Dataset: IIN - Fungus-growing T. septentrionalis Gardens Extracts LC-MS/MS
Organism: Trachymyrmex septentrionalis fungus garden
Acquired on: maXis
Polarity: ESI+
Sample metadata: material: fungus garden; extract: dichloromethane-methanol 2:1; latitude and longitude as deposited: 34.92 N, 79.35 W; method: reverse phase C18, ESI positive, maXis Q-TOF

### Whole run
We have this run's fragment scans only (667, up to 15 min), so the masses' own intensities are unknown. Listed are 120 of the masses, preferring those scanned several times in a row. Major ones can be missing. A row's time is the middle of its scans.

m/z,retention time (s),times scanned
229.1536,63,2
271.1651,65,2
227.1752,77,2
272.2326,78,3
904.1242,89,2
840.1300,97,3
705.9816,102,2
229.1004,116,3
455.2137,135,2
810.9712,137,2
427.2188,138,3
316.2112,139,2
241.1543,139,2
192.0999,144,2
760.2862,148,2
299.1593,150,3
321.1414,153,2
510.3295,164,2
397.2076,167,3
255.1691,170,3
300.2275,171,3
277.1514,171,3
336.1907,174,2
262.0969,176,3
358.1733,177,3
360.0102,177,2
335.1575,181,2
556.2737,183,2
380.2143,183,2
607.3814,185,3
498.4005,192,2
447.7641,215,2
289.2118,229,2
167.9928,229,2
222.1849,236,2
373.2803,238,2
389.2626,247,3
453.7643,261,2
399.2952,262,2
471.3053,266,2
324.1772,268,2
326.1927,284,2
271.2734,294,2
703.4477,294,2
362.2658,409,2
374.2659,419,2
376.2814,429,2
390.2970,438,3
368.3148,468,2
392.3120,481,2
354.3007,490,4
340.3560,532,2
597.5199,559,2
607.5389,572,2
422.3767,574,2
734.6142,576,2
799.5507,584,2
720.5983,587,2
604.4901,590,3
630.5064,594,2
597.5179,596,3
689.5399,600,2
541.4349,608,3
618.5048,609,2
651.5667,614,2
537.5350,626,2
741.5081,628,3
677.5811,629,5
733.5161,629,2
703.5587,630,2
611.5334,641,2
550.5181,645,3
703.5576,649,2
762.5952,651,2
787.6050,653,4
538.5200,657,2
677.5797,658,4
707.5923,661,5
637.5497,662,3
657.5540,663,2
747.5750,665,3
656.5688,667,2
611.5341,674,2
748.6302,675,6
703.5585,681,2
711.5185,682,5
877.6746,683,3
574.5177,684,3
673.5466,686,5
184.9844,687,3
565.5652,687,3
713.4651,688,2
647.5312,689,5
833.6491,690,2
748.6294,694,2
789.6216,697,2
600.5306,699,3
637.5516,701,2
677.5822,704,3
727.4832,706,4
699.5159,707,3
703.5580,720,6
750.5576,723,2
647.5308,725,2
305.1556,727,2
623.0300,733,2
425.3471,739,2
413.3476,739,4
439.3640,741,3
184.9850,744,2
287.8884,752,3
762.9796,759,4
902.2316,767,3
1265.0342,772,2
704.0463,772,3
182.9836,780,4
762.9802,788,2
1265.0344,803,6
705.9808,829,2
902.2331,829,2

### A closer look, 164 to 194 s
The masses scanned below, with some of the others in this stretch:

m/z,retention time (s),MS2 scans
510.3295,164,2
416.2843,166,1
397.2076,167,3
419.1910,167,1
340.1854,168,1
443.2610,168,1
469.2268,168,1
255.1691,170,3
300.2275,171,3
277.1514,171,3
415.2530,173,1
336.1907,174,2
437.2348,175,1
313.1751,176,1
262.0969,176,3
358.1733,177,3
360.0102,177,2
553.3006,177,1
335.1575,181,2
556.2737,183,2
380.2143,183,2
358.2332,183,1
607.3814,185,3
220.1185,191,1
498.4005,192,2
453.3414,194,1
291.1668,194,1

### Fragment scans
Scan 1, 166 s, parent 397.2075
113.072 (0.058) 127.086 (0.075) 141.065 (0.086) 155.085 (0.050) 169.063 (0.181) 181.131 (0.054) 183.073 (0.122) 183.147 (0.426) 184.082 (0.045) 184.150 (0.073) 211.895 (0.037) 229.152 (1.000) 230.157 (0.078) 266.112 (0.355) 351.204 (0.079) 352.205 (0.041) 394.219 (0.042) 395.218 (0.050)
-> Best ion formula, uncertain: C18H29N4O6+. This spectrum alone may not be enough to confirm it.

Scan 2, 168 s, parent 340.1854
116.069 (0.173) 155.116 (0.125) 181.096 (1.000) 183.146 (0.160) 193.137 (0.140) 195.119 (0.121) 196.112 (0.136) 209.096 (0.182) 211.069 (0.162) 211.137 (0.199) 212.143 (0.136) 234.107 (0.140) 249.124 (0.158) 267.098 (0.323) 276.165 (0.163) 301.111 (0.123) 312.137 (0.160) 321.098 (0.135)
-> Tentative formulas, best first: C16H26N3O5+, score 0.08. Low-mass fragments fit 116.069 C5H10NO2+.

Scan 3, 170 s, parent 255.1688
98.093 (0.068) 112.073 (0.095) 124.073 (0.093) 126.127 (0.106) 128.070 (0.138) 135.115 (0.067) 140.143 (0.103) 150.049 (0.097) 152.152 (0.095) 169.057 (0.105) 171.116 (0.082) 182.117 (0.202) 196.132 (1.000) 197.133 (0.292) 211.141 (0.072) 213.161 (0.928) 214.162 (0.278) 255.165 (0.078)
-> Ion C13H23N2O3+, likely [M+H]+ of C13H22N2O3; structure open.
Peaks:
- 126.127: C8H16N+
- 128.070: C6H10NO2+
- 140.143: C9H18N+
- 182.117: C10H16NO2+
- 196.132: C11H18NO2+
- 213.161: C11H21N2O2+

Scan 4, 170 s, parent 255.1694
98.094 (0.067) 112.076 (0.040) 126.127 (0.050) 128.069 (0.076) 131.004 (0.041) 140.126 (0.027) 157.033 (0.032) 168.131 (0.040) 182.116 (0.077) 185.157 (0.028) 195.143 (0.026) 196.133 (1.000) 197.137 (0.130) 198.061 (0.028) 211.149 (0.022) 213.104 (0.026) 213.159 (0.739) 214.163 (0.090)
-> Tentative formulas, best first: C13H23N2O3+, score 0.17. Mass differences fit C2H2O to 213.159.

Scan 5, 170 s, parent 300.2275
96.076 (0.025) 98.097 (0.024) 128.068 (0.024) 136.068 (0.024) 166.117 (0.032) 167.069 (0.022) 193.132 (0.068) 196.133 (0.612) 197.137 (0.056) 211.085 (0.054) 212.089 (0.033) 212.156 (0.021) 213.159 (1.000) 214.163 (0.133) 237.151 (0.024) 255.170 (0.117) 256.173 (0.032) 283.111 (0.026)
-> Tentative formulas, best first: C15H30N3O3+, score 0.29. Mass differences fit C2H7N to 255.170.

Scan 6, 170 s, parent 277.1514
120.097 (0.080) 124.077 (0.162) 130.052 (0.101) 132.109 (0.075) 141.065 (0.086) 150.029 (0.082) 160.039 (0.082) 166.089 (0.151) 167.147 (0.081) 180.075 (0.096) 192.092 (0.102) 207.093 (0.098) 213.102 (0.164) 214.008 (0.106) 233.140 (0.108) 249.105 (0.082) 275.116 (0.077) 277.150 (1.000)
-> Elutes with scan 3, and the two masses fit one molecule, C13H22N2O3, as [M+H]+ there and [M+Na]+ here. The ion is then C13H22N2NaO3+.

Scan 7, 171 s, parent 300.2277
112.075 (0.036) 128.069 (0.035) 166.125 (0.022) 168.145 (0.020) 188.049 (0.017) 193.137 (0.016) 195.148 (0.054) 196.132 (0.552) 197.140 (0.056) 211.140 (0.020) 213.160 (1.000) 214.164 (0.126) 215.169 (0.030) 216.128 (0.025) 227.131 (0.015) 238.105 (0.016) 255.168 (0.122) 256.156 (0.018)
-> Tentative formulas, best first: C15H30N3O3+, score 0.45.

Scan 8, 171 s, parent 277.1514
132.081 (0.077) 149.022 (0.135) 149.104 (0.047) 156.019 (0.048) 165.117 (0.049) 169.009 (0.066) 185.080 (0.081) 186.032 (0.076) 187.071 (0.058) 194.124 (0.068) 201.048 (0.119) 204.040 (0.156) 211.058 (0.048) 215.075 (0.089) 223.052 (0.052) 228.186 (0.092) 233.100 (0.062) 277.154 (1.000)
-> Elutes with scan 3, and the two masses fit one molecule, C13H22N2O3, as [M+H]+ there and [M+Na]+ here. The ion is then C13H22N2NaO3+.

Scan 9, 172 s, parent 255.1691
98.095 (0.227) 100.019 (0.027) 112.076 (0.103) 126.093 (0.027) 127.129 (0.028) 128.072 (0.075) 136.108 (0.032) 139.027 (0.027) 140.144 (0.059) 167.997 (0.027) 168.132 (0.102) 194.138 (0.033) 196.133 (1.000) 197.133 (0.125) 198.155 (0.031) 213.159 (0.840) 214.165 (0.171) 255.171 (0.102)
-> Ion C13H23N2O3+, likely [M+H]+ of C13H22N2O3; structure open.
Peaks:
- 98.095: C6H12N+
- 112.076: C6H10NO+
- 128.072: C6H10NO2+
- 140.144: C9H18N+
- 196.133: C11H18NO2+
- 213.159: C11H21N2O2+
- 255.171: C13H23N2O3+ precursor

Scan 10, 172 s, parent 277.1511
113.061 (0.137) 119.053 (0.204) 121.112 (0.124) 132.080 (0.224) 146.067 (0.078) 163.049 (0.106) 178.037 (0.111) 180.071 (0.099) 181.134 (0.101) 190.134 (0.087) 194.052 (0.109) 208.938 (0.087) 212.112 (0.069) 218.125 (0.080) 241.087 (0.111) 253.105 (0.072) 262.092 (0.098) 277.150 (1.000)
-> Appears at about the same time as scan 3, and the two masses fit one molecule, C13H22N2O3, as [M+H]+ there and [M+Na]+ here. That would make the ion C13H22N2NaO3+.

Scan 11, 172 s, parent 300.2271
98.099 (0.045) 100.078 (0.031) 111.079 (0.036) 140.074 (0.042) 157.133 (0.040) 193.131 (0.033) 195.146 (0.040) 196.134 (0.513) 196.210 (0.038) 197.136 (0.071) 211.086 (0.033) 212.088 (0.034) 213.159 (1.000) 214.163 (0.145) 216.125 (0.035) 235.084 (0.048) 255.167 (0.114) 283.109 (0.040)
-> Tentative formulas, best first: C15H30N3O3+, score 0.19.

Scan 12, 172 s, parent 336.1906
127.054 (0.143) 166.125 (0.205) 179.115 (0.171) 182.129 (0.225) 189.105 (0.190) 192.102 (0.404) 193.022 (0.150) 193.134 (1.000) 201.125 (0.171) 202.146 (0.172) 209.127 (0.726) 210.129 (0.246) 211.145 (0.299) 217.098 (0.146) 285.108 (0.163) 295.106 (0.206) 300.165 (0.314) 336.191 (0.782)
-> Tentative formulas, best first: C17H26N3O4+, score 0.70. Top candidate: [M+H]+ of C17H25N3O4. If C17H26N3O4+: fragment formulas: 217.098 C12H13N2O2+, 211.145 C11H19N2O2+, 209.127 C11H17N2O2+, 201.125 C9H17N2O3+, 193.134 C11H17N2O+, 192.102 C11H14NO2+, 182.129 C9H16N3O+, 127.054 C10H7+.

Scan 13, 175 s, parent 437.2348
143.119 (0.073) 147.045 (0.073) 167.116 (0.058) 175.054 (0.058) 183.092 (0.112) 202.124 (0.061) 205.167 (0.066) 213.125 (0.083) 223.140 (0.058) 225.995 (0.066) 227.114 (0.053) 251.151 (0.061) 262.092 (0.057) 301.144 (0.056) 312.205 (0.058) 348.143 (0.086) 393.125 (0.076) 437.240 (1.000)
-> Low-mass fragments fit 143.119 C7H15N2O+.

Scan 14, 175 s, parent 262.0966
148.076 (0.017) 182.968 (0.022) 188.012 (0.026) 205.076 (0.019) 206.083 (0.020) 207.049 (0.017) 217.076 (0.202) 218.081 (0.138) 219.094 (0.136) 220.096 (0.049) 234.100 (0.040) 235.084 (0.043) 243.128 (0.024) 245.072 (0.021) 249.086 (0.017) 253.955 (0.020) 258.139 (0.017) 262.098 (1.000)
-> Ion C16H12N3O+, likely [M+H]+ of C16H11N3O; structure open.

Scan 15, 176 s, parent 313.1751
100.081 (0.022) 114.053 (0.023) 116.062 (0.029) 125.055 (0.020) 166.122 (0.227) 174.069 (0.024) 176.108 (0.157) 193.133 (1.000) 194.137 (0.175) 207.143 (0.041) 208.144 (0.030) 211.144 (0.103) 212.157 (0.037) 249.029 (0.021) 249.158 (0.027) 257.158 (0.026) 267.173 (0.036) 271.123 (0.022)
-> Tentative formulas, best first: C15H25N2O5+, score 0.84. Top candidate: [M+H]+ of C15H24N2O5. If C15H25N2O5+: fragment formulas: 211.144 C11H19N2O2+, 193.133 C11H17N2O+, 176.108 C11H14NO+, 166.122 C10H16NO+.

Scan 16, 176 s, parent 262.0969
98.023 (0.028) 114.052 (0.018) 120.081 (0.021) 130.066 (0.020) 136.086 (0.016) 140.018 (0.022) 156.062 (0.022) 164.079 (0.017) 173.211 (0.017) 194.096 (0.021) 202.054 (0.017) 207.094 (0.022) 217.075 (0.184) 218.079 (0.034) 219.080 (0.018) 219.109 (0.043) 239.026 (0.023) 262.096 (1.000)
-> Ion C16H12N3O+, likely [M+H]+ of C16H11N3O; structure open. A better scan would help confirm this.
Peaks:
- 130.066: C9H8N+
- 194.096: C14H12N+
- 217.075: C15H9N2+
- 262.096: C16H12N3O+ precursor

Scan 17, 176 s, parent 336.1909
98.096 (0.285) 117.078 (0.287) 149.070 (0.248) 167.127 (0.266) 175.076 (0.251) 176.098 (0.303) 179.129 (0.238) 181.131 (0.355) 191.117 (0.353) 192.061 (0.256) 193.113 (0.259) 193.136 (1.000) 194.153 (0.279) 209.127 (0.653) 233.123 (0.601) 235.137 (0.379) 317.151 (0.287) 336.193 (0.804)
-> Low-mass fragments fit 98.096 C6H12N+.

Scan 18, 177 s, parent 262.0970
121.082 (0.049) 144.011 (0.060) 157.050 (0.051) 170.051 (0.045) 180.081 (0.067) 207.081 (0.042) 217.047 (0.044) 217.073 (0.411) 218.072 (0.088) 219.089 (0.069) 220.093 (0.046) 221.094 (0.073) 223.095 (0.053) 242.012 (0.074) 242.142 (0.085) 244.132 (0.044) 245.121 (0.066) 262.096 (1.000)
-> Best ion formula, uncertain: C16H12N3O+. A better scan would help confirm this.

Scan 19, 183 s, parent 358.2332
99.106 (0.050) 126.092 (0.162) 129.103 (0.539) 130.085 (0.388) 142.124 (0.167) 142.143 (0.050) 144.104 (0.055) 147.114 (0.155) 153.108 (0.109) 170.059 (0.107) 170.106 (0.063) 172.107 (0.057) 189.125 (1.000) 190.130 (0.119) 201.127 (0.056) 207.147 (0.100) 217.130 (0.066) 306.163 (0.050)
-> Best ion formula, uncertain: C17H32N3O5+.
Peaks:
- 126.092: C7H12NO+
- 129.103: C6H13N2O+
- 130.085: C6H12NO2+
- 142.124: C8H16NO+
- 170.059: C11H8NO+
- 172.107: C7H14N3O2+
- 189.125: C8H17N2O3+
- 201.127: C14H17O+
- 207.147: C12H19N2O+

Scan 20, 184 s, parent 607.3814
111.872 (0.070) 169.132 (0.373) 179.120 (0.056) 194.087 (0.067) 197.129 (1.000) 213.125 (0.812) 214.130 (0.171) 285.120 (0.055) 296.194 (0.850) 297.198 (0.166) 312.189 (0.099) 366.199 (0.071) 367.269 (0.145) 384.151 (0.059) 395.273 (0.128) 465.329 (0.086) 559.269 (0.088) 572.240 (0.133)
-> [M+H]+ of C30H50N6O7; a weak lead is CC(C)C(NC(=O)C1CCCN1)C(=O)NC(C(=O)NC(C(=O)N1CCCC1C(=O)N1CCCC1C(=O)O)C(C)C)C(C)C or something close to it.
Peaks:
- 197.129: C10H17N2O2+
- 213.125: C10H17N2O3+
- 285.120: C11H17N4O5+
- 312.189: C10H26N5O6+
- 384.151: C15H22N5O7+
- 395.273: C18H39N2O7+

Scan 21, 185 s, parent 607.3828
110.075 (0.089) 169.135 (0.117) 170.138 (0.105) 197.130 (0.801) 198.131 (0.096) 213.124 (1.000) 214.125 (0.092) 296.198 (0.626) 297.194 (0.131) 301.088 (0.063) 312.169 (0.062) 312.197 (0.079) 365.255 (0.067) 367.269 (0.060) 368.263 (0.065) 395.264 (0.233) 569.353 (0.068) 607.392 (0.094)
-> [M+H]+ of C30H50N6O7; a weak lead is CC(C)C(NC(=O)C1CCCN1)C(=O)NC(C(=O)NC(C(=O)N1CCCC1C(=O)N1CCCC1C(=O)O)C(C)C)C(C)C or something close to it. Class: Polypeptides.
Peaks:
- 169.135: C9H17N2O+
- 170.138: C7H16N5+
- 197.130: C10H17N2O2+
- 213.124: C10H17N2O3+
- 296.198: C15H26N3O3+
- 312.169: C18H22N3O2+
- 312.197: C20H26NO2+
- 395.264: C20H35N4O4+

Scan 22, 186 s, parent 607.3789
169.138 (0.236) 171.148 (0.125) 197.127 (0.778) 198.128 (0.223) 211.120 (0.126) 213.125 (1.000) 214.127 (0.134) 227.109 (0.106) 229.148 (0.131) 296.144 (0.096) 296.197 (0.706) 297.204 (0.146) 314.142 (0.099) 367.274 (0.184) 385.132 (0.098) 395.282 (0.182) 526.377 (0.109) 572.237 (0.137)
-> [M+H]+ of C30H50N6O7; a weak lead is CC(C)C(NC(=O)C1CCCN1)C(=O)NC(C(=O)NC(C(=O)N1CCCC1C(=O)N1CCCC1C(=O)O)C(C)C)C(C)C or something close to it. Class: Polypeptides. A better scan would help confirm this.
Peaks:
- 197.127: C10H17N2O2+
- 211.120: C9H15N4O2+
- 213.125: C10H17N2O3+
- 296.197: C15H26N3O3+
- 314.142: C19H16N5+
- 367.274: C24H35N2O+

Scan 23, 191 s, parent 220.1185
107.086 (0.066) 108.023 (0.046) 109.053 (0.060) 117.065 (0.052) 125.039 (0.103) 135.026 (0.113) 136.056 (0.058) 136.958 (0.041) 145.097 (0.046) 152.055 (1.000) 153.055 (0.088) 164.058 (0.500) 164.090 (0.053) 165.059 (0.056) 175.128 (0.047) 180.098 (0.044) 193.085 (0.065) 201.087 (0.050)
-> Mass differences fit C5H8 to 152.055.

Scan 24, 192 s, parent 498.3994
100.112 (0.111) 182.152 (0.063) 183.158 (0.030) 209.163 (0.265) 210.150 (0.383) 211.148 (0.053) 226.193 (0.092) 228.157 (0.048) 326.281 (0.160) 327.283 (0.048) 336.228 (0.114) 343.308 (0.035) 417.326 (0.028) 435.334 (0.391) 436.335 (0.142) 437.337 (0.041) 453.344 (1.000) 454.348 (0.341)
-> Best ion formula, uncertain: C25H56NO8+. This spectrum alone may not be enough to confirm it.
Peaks:
- 182.152: C11H20NO+
- 210.150: C12H20NO2+
- 211.148: C16H19+
- 228.157: C12H22NO3+
- 435.334: C23H47O7+
- 453.344: C23H49O8+

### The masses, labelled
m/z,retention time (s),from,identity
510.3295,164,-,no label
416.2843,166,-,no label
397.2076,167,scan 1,tentatively C18H29N4O6+
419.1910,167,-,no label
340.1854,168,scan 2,no label
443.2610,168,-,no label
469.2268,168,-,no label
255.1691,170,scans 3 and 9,probably C13H22N2O3 [M+H]+
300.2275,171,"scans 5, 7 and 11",no label
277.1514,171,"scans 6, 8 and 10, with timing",probably [M+Na]+ of the molecule that gives 255.1691 (C13H22N2O3)
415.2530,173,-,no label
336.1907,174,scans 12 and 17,no label
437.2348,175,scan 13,no label
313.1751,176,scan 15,no label
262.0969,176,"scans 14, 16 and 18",probably C16H11N3O [M+H]+
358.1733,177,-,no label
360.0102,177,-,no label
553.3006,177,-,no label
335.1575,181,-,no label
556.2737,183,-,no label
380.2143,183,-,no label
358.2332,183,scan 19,tentatively C17H32N3O5+
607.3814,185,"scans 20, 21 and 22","tentatively CC(C)C(NC(=O)C1CCCN1)C(=O)NC(C(=O)NC(C(=O)N1CCCC1C(=O)N1CCCC1C(=O)O)C(C)C)C(C)C or an isomer, C30H50N6O7 [M+H]+"
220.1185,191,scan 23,no label
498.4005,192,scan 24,tentatively C25H56NO8+
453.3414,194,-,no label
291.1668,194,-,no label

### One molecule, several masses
- At 170 s, 2 masses probably come from one molecule, C13H22N2O3: 255.1691 [M+H]+ and 277.1514 [M+Na]+.